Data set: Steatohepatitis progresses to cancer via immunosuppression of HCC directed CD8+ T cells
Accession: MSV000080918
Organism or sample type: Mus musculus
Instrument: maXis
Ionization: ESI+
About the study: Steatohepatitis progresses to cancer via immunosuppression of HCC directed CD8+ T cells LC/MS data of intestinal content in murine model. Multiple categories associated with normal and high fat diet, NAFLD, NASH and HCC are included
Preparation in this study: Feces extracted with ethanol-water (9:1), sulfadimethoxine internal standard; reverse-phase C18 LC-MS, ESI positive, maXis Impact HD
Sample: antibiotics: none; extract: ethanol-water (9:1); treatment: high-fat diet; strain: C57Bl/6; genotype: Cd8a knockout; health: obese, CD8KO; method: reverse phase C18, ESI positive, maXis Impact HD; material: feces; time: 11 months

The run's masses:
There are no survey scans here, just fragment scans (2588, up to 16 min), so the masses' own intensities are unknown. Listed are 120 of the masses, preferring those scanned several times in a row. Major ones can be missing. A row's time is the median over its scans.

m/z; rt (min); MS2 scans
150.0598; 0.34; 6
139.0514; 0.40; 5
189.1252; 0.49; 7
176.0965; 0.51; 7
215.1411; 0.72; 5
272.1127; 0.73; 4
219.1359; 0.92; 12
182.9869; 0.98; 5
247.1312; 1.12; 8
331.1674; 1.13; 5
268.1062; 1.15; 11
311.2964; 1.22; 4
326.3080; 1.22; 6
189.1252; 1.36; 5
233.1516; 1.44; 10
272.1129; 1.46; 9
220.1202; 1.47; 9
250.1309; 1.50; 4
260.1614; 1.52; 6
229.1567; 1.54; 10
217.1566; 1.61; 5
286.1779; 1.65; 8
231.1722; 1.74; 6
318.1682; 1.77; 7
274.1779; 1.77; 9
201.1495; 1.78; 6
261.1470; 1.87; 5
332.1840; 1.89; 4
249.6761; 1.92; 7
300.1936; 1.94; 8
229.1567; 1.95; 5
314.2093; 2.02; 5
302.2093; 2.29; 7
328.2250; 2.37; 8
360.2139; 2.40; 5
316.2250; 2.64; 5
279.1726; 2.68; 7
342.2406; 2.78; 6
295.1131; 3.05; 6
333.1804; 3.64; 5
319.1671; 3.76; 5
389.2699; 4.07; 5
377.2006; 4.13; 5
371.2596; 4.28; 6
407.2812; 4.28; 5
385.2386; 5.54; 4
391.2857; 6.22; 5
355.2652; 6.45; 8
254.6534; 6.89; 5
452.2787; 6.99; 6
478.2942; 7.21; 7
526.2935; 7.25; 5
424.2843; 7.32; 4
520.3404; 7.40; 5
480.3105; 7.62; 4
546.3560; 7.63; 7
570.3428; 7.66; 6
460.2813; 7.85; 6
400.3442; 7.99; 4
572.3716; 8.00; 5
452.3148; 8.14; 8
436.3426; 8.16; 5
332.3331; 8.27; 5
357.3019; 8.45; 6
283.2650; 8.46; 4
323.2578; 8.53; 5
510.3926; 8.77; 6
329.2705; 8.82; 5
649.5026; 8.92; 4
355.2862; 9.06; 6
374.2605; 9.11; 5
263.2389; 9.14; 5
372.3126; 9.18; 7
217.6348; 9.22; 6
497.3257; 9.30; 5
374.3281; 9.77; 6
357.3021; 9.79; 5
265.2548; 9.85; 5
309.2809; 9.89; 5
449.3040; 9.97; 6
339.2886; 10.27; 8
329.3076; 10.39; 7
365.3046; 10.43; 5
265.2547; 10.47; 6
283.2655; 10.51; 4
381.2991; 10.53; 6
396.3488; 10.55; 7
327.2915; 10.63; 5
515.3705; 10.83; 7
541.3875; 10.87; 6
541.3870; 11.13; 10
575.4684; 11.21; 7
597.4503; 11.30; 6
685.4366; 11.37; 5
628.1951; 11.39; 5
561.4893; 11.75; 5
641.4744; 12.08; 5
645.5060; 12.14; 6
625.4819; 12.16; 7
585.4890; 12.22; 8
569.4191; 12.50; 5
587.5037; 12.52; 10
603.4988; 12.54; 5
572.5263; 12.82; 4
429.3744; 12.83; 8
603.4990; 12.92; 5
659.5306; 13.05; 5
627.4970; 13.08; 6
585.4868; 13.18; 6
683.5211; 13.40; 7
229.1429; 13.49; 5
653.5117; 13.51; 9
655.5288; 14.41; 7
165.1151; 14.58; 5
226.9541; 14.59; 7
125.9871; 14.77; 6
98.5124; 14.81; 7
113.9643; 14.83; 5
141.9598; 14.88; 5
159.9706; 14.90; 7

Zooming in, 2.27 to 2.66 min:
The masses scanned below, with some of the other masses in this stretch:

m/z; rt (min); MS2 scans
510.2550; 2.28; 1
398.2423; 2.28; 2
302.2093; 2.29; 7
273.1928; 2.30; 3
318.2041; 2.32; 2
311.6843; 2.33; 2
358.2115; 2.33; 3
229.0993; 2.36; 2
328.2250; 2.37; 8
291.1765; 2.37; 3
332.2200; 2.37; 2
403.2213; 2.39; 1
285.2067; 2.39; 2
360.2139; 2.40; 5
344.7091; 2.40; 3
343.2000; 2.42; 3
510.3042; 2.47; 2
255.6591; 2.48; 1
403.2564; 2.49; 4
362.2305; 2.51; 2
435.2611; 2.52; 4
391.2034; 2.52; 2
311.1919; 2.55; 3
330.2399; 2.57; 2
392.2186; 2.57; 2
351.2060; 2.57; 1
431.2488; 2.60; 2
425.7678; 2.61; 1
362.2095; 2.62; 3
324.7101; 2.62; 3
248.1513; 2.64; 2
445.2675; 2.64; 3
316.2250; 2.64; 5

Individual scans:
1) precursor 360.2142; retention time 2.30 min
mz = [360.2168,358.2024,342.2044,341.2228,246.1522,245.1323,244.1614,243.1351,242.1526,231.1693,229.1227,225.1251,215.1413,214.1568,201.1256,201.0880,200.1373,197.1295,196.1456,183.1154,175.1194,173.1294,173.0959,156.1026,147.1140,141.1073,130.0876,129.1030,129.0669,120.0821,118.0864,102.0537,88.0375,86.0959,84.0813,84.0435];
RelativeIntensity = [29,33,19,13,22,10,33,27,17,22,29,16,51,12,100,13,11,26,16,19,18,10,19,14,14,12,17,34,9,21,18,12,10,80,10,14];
Ion C16H30N3O6+, likely [M+H]+ of C16H29N3O6; structure open.
Peak formulas, by exact mass:
- 84.0435: C4H6NO+
- 84.0813: C5H10N+
- 86.0959: C5H12N+
- 102.0537: C4H8NO2+
- 118.0864: C5H12NO2+
- 120.0821: C8H10N+
- 129.0669: C5H9N2O2+
- 129.1030: C6H13N2O+
- 130.0876: C6H12NO2+
- 147.1140: C6H15N2O2+
- 156.1026: C8H14NO2+
- 173.0959: C12H13O+
- 173.1294: C8H17N2O2+
- 196.1456: C10H18N3O+
- 197.1295: C10H17N2O2+
- 201.0880: C8H13N2O4+
- 201.1256: C9H17N2O3+
- 214.1568: C10H20N3O2+
- 215.1413: C10H19N2O3+
- 225.1251: C11H17N2O3+
- 229.1227: C15H17O2+
- 231.1693: C11H23N2O3+
- 242.1526: C11H20N3O3+
- 243.1351: C11H19N2O4+
- 245.1323: C14H17N2O2+
- 246.1522: C15H20NO2+
- 342.2044: C16H28N3O5+
- 360.2168: precursor
Candidates for C16H29N3O6 [M+H]+, with the chance of each:
- Ile-Glu-Val, CCC(C)C(N)C(=O)NC(CCC(=O)O)C(=O)NC(C(=O)O)C(C)C: 0.13
- CC(=O)NC(CO)C(=O)NC(CC(C)C)C(=O)NC(C(=O)O)C(C)C: 0.10
- Leu-Glu-Val, CC(C)CC(N)C(=O)NC(CCC(=O)O)C(=O)NC(C(=O)O)C(C)C: 0.07
- Glu-Ile-Val, CCC(C)C(NC(=O)C(N)CCC(=O)O)C(=O)NC(C(=O)O)C(C)C: 0.05
- Glu-Leu-Val, CC(C)CC(NC(=O)C(N)CCC(=O)O)C(=O)NC(C(=O)O)C(C)C: 0.04
- something else: 0.61

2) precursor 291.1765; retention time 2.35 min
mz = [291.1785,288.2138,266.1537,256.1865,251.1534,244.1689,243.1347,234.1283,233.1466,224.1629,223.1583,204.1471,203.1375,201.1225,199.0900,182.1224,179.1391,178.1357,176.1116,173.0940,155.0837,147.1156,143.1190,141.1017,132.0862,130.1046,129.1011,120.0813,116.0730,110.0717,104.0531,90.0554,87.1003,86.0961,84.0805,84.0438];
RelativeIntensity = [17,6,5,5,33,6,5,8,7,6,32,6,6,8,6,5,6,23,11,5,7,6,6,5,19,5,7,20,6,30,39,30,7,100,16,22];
Tentative composition C13H27N2O3S+. This scan alone may not settle the call.
Peak formulas, by exact mass:
- 84.0438: C4H6NO+
- 84.0805: C5H10N+
- 86.0961: C5H12N+
- 90.0554: C3H8NO2+
- 104.0531: C4H10NS+
- 120.0813: C8H10N+
- 129.1011: C6H13N2O+
- 132.0862: C6H14NS+
- 141.1017: C7H13N2O+
- 143.1190: C7H15N2O+
- 147.1156: C11H15+
- 155.0837: C7H11N2O2+
- 173.0940: C7H13N2O3+
- 176.1116: C8H18NOS+
- 201.1225: C9H17N2O3+
- 203.1375: C9H19N2O3+

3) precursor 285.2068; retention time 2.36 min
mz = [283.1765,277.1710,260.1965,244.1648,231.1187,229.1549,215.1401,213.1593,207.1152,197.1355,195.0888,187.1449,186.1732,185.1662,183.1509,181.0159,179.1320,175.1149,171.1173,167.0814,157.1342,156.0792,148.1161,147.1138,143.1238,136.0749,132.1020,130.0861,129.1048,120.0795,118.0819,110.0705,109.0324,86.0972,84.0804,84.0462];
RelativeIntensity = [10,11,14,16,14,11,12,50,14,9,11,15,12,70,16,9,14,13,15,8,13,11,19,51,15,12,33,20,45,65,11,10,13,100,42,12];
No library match. No formula scored well. Fragments with one fitting formula: 86.0972 C5H12N+, 84.0804 C5H10N+, 84.0462 C4H6NO+. Often a marker: 86.0972 (leucine or isoleucine immonium), 84.0804 (lysine or pipecolate immonium); isomers are possible.

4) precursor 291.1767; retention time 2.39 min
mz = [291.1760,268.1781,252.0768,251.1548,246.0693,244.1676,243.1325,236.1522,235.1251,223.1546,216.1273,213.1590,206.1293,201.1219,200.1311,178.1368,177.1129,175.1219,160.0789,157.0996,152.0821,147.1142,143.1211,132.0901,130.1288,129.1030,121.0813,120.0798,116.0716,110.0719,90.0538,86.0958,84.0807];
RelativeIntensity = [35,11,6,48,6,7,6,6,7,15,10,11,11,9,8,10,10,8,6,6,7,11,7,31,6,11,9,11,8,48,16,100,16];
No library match. No formula scored well. Fragments with one fitting formula: 116.0716 C5H10NO2+, 90.0538 C3H8NO2+, 86.0958 C5H12N+, 84.0807 C5H10N+. Often a marker: 86.0958 (leucine or isoleucine immonium), 84.0807 (lysine or pipecolate immonium); isomers are possible.

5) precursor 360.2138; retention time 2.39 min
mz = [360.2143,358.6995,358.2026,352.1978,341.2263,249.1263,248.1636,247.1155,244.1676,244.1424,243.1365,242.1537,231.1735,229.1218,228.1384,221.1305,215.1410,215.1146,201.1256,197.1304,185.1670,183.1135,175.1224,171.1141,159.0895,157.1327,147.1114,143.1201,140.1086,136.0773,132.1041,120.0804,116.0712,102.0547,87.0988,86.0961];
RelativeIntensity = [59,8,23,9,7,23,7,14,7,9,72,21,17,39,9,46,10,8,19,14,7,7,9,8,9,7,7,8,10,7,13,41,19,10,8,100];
Tentative composition C16H30N3O6+.
Peak formulas, by exact mass:
- 86.0961: C5H12N+
- 102.0547: C4H8NO2+
- 116.0712: C5H10NO2+
- 120.0804: C8H10N+
- 132.1041: C6H14NO2+
- 136.0773: C8H10NO+
- 140.1086: C8H14NO+
- 143.1201: C7H15N2O+
- 157.1327: C8H17N2O+
- 171.1141: C8H15N2O2+
- 175.1224: C11H15N2+
- 183.1135: C9H15N2O2+
- 185.1670: C10H21N2O+
- 197.1304: C10H17N2O2+
- 201.1256: C9H17N2O3+
- 215.1410: C10H19N2O3+
- 228.1384: C15H18NO+
- 242.1537: C11H20N3O3+
- 243.1365: C11H19N2O4+
- 244.1676: C11H22N3O3+
- 249.1263: C13H17N2O3+
- 360.2143: precursor

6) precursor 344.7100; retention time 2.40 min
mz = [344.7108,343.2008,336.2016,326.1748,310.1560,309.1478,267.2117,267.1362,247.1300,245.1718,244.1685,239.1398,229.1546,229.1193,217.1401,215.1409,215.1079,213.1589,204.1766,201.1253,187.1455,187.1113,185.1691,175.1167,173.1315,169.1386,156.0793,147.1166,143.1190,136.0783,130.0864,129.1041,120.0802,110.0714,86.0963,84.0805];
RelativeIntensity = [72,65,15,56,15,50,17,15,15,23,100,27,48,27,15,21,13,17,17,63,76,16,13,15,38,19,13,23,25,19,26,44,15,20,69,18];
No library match. No formula scored well. Fragments with one fitting formula: 86.0963 C5H12N+, 84.0805 C5H10N+. Often a marker: 86.0963 (leucine or isoleucine immonium), 84.0805 (lysine or pipecolate immonium); isomers are possible.

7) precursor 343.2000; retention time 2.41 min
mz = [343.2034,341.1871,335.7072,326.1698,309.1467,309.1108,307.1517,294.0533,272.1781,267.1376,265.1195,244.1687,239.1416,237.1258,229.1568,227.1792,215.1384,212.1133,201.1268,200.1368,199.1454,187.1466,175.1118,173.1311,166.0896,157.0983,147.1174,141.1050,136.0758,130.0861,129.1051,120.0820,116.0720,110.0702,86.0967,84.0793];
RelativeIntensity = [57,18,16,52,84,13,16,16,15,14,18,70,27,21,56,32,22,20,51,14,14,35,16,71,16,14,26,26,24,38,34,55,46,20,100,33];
Ion C15H27N4O5+, likely [M+H]+ of C15H26N4O5; structure open. This scan alone may not settle the call.
Peak formulas, by exact mass:
- 84.0793: C5H10N+
- 86.0967: C5H12N+
- 110.0702: C5H8N3+
- 116.0720: C5H10NO2+
- 120.0820: C8H10N+
- 130.0861: C6H12NO2+
- 136.0758: C8H10NO+
- 147.1174: C11H15+
- 157.0983: C7H13N2O2+
- 173.1311: C8H17N2O2+
- 175.1118: C12H15O+
- 187.1466: C9H19N2O2+
- 199.1454: C10H19N2O2+
- 215.1384: C10H19N2O3+
- 229.1568: C11H21N2O3+
- 237.1258: C12H17N2O3+
- 239.1416: C12H19N2O3+
- 265.1195: C13H17N2O4+
- 267.1376: C13H19N2O4+
- 326.1698: C15H24N3O5+

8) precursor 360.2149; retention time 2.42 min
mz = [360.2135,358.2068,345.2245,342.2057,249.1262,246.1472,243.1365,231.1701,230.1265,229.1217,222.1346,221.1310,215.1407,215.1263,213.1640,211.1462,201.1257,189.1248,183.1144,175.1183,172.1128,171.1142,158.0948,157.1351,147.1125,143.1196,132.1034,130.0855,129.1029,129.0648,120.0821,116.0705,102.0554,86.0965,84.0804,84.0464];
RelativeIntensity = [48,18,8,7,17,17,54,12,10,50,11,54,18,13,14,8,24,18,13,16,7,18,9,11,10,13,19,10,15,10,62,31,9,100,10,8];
Tentative composition C16H30N3O6+.
Peak formulas, by exact mass:
- 84.0464: C4H6NO+
- 84.0804: C5H10N+
- 86.0965: C5H12N+
- 102.0554: C4H8NO2+
- 116.0705: C5H10NO2+
- 120.0821: C8H10N+
- 129.0648: C5H9N2O2+
- 129.1029: C6H13N2O+
- 130.0855: C6H12NO2+
- 132.1034: C6H14NO2+
- 143.1196: C7H15N2O+
- 147.1125: C6H15N2O2+
- 157.1351: C8H17N2O+
- 171.1142: C8H15N2O2+
- 172.1128: C12H14N+
- 183.1144: C9H15N2O2+
- 189.1248: C8H17N2O3+
- 201.1257: C9H17N2O3+
- 211.1462: C11H19N2O2+
- 215.1407: C10H19N2O3+
- 231.1701: C11H23N2O3+
- 243.1365: C11H19N2O4+
- 249.1262: C13H17N2O3+
- 342.2057: C16H28N3O5+

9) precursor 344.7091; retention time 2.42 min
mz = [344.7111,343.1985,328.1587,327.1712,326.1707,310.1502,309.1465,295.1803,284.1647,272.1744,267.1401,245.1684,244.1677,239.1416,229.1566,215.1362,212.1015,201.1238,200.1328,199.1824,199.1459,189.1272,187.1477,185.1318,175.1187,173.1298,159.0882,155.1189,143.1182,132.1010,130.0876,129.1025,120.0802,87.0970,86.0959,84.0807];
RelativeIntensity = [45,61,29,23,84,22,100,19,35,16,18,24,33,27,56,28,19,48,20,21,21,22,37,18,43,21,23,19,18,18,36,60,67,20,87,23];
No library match. No formula scored well. Fragments with one fitting formula: 86.0959 C5H12N+, 84.0807 C5H10N+. Often a marker: 86.0959 (leucine or isoleucine immonium), 84.0807 (lysine or pipecolate immonium); isomers are possible.

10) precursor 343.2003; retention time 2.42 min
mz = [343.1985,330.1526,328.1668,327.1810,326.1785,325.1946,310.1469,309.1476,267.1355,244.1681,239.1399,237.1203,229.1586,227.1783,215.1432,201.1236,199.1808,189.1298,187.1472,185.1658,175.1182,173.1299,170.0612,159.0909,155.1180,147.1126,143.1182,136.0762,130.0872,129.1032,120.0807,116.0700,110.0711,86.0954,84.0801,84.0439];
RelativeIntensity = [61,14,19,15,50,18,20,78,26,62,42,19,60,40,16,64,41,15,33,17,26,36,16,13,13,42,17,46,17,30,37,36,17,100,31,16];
Ion C15H27N4O5+, likely [M+H]+ of C15H26N4O5; structure open. This scan alone may not settle the call.
Peak formulas, by exact mass:
- 84.0439: C4H6NO+
- 84.0801: C5H10N+
- 86.0954: C5H12N+
- 110.0711: C5H8N3+
- 116.0700: C5H10NO2+
- 120.0807: C8H10N+
- 129.1032: C6H13N2O+
- 130.0872: C6H12NO2+
- 136.0762: C8H10NO+
- 143.1182: C7H15N2O+
- 147.1126: C6H15N2O2+
- 155.1180: C8H15N2O+
- 159.0909: C10H11N2+
- 170.0612: C11H8NO+
- 173.1299: C8H17N2O2+
- 175.1182: C6H15N4O2+
- 185.1658: C10H21N2O+
- 189.1298: C13H17O+
- 199.1808: C11H23N2O+
- 201.1236: C9H17N2O3+
- 227.1783: C12H23N2O2+
- 237.1203: C7H17N4O5+
- 239.1399: C12H19N2O3+
- 244.1681: C11H22N3O3+
- 267.1355: C13H19N2O4+
- 343.1985: precursor

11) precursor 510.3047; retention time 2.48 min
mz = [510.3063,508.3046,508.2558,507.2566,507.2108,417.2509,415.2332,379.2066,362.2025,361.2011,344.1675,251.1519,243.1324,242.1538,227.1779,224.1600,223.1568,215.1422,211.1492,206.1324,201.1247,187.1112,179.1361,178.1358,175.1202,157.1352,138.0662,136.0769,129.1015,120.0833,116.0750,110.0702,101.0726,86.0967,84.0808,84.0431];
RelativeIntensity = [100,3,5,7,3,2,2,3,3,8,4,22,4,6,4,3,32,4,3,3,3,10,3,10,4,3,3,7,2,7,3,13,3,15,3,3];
Ion C23H40N7O6+, likely [M+H]+ of C23H39N7O6; structure open.
Peak formulas, by exact mass:
- 84.0808: C5H10N+
- 86.0967: C5H12N+
- 101.0726: C4H9N2O+
- 110.0702: C5H8N3+
- 136.0769: C8H10NO+
- 138.0662: C6H8N3O+
- 157.1352: C8H17N2O+
- 175.1202: C6H15N4O2+
- 201.1247: C9H17N2O3+
- 211.1492: C16H19+
- 242.1538: C16H20NO+
- 344.1675: C12H22N7O5+
- 379.2066: C17H27N6O4+
- 510.3063: precursor

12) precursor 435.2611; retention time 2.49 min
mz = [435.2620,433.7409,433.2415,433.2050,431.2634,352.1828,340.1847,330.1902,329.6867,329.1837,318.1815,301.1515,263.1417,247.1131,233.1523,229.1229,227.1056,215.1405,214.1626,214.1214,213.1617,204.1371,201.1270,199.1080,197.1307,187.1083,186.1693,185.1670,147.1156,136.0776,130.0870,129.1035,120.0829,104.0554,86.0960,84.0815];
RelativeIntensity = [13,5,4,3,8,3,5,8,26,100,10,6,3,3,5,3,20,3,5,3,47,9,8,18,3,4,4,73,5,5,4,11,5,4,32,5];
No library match. No formula scored well. Fragments with one fitting formula: 86.0960 C5H12N+, 84.0815 C5H10N+. Often a marker: 86.0960 (leucine or isoleucine immonium); isomers are possible.

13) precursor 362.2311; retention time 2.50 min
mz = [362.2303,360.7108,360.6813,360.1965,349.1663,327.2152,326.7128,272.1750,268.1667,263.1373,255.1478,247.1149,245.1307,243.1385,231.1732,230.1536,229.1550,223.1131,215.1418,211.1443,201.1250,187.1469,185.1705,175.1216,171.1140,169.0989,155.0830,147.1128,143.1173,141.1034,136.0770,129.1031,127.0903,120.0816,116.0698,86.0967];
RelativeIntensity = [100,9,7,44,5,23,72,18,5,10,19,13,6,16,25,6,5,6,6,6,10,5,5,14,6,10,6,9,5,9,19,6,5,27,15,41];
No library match. No formula scored well. Fragments with one fitting formula: 116.0698 C5H10NO2+, 86.0967 C5H12N+. Often a marker: 86.0967 (leucine or isoleucine immonium); isomers are possible.

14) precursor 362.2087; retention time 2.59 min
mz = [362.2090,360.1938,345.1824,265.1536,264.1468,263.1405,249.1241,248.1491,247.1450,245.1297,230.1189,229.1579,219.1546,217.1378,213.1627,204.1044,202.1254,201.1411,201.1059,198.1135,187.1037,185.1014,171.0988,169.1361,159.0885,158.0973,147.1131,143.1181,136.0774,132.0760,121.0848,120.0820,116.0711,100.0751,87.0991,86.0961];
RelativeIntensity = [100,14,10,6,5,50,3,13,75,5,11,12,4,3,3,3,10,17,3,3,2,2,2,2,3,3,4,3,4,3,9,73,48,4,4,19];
[M+H]+ of C19H27N3O4; a weak lead is Val-Phe-Pro, CC(C)C(N)C(=O)NC(Cc1ccccc1)C(=O)N1CCCC1C(=O)O or something close to it. Likely class: Carboxylic acids and derivatives.
Peak formulas, by exact mass:
- 86.0961: C5H12N+
- 100.0751: C5H10NO+
- 116.0711: C5H10NO2+
- 120.0820: C8H10N+
- 132.0760: C4H10N3O2+
- 136.0774: C8H10NO+
- 143.1181: C7H15N2O+
- 147.1131: C6H15N2O2+
- 158.0973: C11H12N+
- 201.1411: C13H17N2+
- 202.1254: C13H16NO+
- 204.1044: C12H14NO2+
- 230.1189: C14H16NO2+
- 245.1297: C14H17N2O2+
- 247.1450: C14H19N2O2+
- 263.1405: C14H19N2O3+
- 265.1536: C14H21N2O3+
- 345.1824: C19H25N2O4+
- 362.2090: precursor

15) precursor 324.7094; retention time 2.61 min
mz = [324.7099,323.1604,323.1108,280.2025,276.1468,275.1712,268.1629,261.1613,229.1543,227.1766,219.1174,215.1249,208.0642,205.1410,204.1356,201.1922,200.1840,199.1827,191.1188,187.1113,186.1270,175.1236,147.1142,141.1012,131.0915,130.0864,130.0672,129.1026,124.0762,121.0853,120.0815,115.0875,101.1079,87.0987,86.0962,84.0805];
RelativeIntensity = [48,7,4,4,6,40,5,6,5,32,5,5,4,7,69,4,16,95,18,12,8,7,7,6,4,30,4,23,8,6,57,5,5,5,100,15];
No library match. No formula scored well. Fragments with one fitting formula: 86.0962 C5H12N+, 84.0805 C5H10N+. Often a marker: 86.0962 (leucine or isoleucine immonium), 84.0805 (lysine or pipecolate immonium); isomers are possible.

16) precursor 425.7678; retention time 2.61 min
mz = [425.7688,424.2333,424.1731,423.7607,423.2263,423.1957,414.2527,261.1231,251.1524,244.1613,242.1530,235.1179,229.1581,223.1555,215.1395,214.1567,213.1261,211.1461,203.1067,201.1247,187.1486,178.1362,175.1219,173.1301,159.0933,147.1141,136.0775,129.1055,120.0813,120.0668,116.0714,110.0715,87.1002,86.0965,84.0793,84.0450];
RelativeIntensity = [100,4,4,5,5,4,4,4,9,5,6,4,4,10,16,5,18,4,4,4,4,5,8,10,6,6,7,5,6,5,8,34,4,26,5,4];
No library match. No formula scored well. Fragments with one fitting formula: 116.0714 C5H10NO2+, 86.0965 C5H12N+, 84.0793 C5H10N+. Often a marker: 86.0965 (leucine or isoleucine immonium); isomers are possible.

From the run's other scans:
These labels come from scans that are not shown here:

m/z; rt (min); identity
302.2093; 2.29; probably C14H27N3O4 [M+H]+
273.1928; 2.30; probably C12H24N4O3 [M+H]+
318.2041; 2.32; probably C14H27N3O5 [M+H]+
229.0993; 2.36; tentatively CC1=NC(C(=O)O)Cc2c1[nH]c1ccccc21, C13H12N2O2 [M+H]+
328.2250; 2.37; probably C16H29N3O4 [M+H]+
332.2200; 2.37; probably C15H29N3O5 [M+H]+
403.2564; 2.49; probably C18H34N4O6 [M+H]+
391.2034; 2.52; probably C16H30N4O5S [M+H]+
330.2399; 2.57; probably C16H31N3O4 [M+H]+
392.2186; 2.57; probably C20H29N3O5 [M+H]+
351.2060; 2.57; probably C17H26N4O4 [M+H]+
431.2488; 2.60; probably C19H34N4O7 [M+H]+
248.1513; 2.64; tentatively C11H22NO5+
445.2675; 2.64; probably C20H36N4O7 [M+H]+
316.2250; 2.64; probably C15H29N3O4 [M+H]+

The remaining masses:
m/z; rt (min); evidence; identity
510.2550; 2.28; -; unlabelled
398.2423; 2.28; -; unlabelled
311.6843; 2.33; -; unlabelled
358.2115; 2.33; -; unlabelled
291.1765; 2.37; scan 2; tentatively C13H27N2O3S+
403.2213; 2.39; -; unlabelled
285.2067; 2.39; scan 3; unlabelled
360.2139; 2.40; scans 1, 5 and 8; probably C16H29N3O6 [M+H]+
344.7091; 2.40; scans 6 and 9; unlabelled
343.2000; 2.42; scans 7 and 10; probably C15H26N4O5 [M+H]+
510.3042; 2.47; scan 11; probably C23H39N7O6 [M+H]+
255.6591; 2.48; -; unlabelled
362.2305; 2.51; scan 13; unlabelled
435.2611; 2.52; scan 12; unlabelled
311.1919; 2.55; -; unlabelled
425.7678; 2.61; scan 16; unlabelled
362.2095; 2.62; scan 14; tentatively Val-Phe-Pro or an isomer, C19H27N3O4 [M+H]+
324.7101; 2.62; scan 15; unlabelled